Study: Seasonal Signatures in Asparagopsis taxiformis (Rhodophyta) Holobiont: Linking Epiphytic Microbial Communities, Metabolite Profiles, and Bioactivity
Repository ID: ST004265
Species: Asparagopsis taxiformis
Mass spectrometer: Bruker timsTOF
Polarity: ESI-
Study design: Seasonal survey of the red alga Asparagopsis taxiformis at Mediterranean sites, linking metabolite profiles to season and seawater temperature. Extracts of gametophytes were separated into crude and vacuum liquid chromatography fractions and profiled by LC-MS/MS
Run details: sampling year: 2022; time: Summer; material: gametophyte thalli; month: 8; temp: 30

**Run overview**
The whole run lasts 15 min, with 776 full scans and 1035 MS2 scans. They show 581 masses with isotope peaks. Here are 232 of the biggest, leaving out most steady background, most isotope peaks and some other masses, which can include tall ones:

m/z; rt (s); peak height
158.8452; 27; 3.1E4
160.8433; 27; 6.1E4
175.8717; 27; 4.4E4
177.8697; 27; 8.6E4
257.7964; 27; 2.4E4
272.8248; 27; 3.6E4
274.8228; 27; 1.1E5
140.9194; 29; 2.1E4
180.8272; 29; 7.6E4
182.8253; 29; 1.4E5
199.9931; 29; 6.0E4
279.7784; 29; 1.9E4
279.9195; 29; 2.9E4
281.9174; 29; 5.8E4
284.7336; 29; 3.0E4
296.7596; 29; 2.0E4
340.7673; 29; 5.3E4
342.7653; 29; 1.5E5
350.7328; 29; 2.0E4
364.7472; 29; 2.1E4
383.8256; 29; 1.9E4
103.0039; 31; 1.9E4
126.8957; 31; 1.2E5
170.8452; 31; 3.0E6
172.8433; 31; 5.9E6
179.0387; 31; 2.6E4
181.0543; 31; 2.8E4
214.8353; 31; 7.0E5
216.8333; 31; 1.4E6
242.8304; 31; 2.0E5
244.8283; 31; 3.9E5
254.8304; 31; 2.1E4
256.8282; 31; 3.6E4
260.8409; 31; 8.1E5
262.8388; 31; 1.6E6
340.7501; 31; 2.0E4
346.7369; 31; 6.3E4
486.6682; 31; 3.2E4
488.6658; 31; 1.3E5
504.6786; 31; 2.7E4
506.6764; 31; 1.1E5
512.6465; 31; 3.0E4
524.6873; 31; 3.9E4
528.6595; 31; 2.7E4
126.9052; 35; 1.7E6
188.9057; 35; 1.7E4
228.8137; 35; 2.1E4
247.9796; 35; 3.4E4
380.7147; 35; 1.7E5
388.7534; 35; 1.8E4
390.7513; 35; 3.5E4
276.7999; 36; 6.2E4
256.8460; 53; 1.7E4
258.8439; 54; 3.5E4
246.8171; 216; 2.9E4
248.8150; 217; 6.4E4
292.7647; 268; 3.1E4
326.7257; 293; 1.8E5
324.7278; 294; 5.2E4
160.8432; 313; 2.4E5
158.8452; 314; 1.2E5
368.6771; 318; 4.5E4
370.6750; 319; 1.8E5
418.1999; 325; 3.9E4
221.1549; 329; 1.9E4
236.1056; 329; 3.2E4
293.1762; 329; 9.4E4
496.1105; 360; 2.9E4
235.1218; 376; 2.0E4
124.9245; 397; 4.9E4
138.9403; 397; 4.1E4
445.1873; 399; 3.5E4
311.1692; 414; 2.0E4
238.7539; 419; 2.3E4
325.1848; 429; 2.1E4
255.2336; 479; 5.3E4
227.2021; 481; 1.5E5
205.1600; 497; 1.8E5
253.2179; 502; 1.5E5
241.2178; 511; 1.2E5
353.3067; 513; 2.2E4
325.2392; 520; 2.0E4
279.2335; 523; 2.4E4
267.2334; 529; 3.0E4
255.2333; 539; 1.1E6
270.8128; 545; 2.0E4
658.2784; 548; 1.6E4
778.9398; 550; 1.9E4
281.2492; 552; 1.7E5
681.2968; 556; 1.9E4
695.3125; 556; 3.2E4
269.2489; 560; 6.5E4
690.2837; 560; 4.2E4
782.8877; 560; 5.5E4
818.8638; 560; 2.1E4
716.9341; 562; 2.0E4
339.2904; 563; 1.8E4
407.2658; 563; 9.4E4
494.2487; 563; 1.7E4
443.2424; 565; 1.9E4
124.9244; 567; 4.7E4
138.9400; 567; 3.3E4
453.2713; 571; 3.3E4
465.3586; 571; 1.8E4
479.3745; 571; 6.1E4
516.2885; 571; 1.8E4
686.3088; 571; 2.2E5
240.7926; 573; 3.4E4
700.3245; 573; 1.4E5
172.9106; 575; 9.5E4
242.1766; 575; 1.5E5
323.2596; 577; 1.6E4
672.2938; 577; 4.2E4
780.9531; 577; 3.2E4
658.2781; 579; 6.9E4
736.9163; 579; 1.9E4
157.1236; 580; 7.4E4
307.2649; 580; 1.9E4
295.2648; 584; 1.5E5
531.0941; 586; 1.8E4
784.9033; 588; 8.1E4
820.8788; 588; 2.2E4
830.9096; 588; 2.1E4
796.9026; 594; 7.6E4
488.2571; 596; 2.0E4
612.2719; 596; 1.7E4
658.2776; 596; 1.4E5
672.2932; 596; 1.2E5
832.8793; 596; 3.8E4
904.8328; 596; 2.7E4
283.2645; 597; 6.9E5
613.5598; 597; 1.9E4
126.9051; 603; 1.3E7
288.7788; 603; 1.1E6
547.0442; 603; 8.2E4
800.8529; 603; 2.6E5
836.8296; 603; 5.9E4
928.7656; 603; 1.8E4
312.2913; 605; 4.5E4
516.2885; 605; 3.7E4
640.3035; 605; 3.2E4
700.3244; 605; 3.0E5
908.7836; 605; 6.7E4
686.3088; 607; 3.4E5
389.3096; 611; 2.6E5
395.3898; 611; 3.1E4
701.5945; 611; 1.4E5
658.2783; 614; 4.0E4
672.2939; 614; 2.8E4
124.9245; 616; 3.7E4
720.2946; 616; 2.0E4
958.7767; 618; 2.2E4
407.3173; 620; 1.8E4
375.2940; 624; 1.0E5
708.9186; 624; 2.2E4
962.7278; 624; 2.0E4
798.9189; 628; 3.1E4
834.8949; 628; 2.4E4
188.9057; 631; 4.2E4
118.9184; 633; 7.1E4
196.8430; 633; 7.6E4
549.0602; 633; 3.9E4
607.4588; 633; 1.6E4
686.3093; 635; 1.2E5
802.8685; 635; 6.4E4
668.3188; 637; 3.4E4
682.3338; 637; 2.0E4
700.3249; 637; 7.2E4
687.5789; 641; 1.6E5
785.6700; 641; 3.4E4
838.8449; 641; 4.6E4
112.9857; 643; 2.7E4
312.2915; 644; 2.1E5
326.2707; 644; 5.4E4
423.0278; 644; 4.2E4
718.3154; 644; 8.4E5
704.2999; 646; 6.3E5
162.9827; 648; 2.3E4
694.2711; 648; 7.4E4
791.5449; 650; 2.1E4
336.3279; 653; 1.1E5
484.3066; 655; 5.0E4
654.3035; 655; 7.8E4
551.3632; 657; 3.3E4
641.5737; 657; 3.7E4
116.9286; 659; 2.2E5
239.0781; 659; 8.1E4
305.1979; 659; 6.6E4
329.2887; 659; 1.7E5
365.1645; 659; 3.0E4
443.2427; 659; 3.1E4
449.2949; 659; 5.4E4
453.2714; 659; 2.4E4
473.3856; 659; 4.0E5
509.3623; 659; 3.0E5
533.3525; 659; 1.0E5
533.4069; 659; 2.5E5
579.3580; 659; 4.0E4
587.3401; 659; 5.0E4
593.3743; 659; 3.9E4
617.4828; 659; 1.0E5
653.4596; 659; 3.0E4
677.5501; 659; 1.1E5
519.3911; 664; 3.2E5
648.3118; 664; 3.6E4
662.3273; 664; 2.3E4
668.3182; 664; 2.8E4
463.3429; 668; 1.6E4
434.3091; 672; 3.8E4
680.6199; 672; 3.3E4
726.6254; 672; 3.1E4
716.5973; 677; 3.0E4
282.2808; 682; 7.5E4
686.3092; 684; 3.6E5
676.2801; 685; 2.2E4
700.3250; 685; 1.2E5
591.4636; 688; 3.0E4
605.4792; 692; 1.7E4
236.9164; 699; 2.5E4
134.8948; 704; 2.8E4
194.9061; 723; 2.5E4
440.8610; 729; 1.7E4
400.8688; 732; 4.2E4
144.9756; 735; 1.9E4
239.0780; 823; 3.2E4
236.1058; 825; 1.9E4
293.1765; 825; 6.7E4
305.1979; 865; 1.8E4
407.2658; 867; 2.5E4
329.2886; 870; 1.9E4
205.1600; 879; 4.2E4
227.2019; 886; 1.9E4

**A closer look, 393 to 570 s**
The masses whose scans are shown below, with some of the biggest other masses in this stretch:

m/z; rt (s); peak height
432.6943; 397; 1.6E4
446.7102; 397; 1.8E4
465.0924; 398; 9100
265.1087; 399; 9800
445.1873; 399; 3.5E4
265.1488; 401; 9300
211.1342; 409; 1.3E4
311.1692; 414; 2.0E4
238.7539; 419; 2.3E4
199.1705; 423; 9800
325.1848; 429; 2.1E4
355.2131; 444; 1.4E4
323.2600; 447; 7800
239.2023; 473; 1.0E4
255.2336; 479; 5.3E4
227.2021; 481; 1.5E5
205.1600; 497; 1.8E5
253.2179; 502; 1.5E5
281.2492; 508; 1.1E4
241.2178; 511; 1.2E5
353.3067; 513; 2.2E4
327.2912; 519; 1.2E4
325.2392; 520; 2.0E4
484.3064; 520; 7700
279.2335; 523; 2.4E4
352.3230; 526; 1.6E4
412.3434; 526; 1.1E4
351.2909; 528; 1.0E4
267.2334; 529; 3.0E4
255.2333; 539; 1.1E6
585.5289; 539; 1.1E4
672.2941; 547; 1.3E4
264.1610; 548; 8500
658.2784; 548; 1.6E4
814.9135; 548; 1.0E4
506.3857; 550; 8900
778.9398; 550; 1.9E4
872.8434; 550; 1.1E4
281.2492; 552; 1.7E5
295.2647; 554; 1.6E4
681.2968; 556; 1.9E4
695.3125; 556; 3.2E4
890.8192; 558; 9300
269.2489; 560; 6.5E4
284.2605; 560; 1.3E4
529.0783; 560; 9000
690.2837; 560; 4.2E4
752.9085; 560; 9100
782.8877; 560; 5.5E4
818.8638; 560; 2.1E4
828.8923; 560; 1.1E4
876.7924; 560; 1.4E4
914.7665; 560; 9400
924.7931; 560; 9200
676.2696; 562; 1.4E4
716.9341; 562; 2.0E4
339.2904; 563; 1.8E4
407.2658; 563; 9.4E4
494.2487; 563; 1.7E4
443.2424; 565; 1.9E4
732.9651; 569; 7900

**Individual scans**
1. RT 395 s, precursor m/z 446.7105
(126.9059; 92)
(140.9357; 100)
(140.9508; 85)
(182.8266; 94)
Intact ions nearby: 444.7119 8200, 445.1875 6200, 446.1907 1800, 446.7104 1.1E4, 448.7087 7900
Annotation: Likely inorganic or metal-containing ion. A better scan would help confirm this. Estimated probability 0.77.

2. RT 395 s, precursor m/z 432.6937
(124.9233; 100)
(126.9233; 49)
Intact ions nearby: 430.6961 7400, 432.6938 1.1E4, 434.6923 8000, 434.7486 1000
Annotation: Likely inorganic or metal-containing ion. A better scan would help confirm this. Estimated probability 0.78.

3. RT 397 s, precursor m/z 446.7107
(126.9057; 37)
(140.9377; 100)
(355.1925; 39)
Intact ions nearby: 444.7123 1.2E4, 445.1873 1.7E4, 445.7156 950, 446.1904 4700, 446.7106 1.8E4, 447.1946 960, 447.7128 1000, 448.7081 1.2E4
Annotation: Likely inorganic or metal-containing ion. A better scan would help confirm this. Estimated probability 0.78.

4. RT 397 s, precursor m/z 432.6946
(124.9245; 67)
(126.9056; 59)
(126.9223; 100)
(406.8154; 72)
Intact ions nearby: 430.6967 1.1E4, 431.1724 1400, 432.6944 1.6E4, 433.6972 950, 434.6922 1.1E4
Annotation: Likely inorganic or metal-containing ion. A better scan would help confirm this. Estimated probability 0.78.

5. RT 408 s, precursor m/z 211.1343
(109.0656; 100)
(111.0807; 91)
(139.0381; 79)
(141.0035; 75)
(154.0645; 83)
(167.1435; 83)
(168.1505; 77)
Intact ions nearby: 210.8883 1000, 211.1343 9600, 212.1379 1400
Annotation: C12H19O3-; most likely C12H20O3 as [M-H]-. No structure assigned. A better scan would help confirm this. Estimated probability 0.92.
Peak formulas, by exact mass: 167.1435 = C11H19O-; 154.0645 = C8H10O3-•; 111.0807 = C7H11O-; 109.0656 = C7H9O-

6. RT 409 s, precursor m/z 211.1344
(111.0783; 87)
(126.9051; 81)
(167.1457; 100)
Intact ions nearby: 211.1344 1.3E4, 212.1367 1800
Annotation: Ion formula C12H19O3-; adduct and structure open. A better scan would help confirm this. Much of the strong signal is not assigned to this ion.

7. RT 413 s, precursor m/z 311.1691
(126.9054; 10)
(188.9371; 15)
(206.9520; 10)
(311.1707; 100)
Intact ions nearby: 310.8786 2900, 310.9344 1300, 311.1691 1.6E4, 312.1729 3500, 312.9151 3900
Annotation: Ion formula C17H27O3S-; adduct and structure open. A better scan would help confirm this.

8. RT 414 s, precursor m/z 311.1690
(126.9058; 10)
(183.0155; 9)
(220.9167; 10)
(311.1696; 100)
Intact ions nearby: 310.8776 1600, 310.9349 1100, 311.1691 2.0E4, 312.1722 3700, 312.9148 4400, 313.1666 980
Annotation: Ion formula C17H27O3S-; adduct and structure open. A better scan would help confirm this.

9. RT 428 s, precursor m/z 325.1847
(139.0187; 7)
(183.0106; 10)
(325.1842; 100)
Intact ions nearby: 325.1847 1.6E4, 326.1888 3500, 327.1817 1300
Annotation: Ion formula C18H29O3S-; adduct and structure open. A better scan would help confirm this.

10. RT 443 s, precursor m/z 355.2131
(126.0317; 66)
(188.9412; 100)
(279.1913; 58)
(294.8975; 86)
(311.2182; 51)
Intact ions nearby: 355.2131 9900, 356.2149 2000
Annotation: Ion formula probably C19H31O6-. A better scan would help confirm this. Much of the strong signal is not assigned to this ion.

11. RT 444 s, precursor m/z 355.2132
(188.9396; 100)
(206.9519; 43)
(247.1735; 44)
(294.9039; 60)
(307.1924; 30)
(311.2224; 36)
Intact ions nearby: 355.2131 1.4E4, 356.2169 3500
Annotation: Ion formula probably C19H31O6-. A better scan would help confirm this. Much of the strong signal is not assigned to this ion.

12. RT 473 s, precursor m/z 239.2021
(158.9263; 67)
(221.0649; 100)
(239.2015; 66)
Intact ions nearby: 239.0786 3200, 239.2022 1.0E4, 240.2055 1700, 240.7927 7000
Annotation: Ion formula C15H27O2-; adduct and structure open. A better scan would help confirm this. Much of the strong signal is not assigned to this ion.

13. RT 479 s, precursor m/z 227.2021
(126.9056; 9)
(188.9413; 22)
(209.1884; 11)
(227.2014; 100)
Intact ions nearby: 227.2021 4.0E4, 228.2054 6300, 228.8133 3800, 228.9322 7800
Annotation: Ion formula C14H27O2-; adduct and structure open. A better scan would help confirm this.

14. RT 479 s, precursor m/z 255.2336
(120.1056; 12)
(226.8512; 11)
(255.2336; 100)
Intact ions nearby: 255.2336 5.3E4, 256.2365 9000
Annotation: Ion formula probably C16H31O2-. Possibly formed in the source.

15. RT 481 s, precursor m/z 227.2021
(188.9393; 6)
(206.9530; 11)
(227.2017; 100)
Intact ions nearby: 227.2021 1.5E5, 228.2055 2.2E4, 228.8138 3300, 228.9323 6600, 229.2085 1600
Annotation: Ion formula probably C14H27O2-.

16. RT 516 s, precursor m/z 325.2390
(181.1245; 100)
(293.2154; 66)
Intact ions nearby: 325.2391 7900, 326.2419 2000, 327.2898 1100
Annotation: Ion formula probably C19H33O4-. A better scan would help confirm this.

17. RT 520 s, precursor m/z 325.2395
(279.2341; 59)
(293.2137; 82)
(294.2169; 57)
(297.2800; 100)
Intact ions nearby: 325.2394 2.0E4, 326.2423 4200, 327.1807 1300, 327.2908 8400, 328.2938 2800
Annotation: Ion formula C19H33O4-; adduct and structure open. Much of the strong signal is not assigned to this ion.

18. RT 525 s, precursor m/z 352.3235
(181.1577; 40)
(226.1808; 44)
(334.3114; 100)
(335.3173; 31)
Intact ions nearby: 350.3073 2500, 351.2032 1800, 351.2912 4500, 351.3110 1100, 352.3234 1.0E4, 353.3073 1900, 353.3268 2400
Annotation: C22H42NO2-; most likely C22H43NO2 as [M-H]-. No structure assigned. A better scan would help confirm this. Estimated probability 0.80.
Peak formulas, by exact mass: 334.3114 = C22H40NO-; 226.1808 = C13H24NO2-

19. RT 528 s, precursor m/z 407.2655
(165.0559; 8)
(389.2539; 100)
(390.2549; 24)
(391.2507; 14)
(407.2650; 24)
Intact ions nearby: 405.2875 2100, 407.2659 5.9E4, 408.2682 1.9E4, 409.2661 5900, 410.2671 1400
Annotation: Ion formula probably C20H39O8-. A better scan would help confirm this. Estimated probability 0.82.
Peak formulas, by exact mass: 407.2650 = C20H39O8- (precursor); 389.2539 = C20H37O7-; 165.0559 = C9H9O3-

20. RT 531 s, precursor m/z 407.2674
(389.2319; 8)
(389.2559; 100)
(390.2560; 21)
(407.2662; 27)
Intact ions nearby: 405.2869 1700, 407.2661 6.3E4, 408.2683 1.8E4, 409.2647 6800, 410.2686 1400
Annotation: Ion formula probably C21H35N4O4-. Estimated probability 0.54.
Peak formulas, by exact mass: 407.2662 = C21H35N4O4- (precursor); 389.2559 = C21H33N4O3-

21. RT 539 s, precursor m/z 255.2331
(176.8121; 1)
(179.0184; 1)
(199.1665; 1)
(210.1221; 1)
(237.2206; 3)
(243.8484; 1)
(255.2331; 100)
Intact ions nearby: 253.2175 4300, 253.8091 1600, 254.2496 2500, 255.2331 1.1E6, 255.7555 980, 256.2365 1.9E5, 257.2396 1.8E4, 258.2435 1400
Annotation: Ion formula C16H31O2-; adduct and structure open. A better scan would help confirm this.

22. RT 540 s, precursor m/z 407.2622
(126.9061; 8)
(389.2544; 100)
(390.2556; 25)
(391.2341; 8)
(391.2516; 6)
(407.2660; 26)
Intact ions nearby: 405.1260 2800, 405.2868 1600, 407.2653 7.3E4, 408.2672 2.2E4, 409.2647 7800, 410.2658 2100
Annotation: Ion formula probably C24H39O3S-. A better scan would help confirm this.

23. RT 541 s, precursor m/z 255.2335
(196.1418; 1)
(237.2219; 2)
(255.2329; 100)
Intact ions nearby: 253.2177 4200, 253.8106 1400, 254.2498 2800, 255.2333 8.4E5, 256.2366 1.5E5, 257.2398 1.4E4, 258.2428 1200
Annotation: Ion formula C16H31O2-; adduct and structure open. A better scan would help confirm this. Estimated probability 0.91.
Peak formulas, by exact mass: 255.2329 = C16H31O2- (precursor); 237.2219 = C16H29O-

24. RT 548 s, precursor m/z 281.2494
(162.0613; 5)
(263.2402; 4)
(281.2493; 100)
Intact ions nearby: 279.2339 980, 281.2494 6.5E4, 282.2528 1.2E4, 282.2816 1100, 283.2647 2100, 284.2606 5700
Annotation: Ion formula C18H33O2-; adduct and structure open. A better scan would help confirm this.

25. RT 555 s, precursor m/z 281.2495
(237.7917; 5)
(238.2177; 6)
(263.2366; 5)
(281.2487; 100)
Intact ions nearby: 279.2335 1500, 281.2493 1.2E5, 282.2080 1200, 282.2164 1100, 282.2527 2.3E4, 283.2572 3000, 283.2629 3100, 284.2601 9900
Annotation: Ion formula C18H33O2-; adduct and structure open. A better scan would help confirm this.

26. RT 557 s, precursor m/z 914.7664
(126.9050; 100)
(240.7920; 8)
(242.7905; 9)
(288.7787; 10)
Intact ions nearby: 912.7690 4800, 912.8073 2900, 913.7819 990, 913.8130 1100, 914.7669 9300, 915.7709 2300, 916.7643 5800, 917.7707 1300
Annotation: Ion formula probably C53H104NO10-. Much of the strong signal is not assigned to this ion.

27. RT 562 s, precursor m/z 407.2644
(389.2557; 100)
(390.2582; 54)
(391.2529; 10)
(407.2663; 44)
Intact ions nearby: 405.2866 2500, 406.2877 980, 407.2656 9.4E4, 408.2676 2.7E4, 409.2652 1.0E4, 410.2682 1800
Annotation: Ion formula probably C24H39O3S-. A better scan would help confirm this.

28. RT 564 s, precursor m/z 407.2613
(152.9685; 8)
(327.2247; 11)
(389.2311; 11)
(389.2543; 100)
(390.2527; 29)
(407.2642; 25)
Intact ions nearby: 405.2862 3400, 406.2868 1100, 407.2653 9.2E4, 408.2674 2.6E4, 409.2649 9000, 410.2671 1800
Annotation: Ion formula probably C24H39O3S-. A better scan would help confirm this.

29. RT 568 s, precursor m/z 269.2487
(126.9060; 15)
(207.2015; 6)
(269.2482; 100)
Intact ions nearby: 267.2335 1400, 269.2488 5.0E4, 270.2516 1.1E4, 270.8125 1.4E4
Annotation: Ion formula C17H33O2-; adduct and structure open. A better scan would help confirm this.

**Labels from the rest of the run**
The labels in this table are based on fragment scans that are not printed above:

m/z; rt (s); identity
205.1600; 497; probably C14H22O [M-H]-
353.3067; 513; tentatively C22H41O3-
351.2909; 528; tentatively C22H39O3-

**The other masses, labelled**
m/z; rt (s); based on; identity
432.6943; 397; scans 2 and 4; probably an inorganic or metal-containing ion
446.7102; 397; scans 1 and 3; probably an inorganic or metal-containing ion
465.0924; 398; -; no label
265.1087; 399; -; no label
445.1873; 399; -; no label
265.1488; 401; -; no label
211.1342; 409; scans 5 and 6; probably C12H20O3 [M-H]-
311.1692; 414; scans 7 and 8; probably C17H27O3S-
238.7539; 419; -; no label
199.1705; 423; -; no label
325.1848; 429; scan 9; probably C18H29O3S-
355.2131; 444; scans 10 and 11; tentatively C19H31O6- (the spectrum may be mixed)
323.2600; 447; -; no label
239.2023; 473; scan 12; probably C15H27O2- (the spectrum may be mixed)
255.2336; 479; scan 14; tentatively C16H31O2-
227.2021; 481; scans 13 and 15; probably C14H27O2-
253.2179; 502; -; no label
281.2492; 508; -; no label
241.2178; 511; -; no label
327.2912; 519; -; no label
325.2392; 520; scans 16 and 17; tentatively C19H33O4-
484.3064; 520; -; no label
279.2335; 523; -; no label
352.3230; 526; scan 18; probably C22H43NO2 [M-H]-
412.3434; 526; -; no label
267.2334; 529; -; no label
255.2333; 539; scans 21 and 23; probably C16H31O2-
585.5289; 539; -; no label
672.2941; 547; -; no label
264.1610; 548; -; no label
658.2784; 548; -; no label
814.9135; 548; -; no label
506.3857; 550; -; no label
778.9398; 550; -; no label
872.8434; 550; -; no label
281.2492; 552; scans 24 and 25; probably C18H33O2-
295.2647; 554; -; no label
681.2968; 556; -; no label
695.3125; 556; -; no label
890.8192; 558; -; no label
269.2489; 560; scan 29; probably C17H33O2-
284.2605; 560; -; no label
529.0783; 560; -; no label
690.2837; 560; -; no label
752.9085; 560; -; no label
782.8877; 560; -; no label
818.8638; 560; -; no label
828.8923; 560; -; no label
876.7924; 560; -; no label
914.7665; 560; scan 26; tentatively C53H104NO10- (the spectrum may be mixed)
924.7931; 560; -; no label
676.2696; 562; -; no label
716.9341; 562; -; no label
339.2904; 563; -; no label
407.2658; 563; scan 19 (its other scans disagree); tentatively C20H39O8-
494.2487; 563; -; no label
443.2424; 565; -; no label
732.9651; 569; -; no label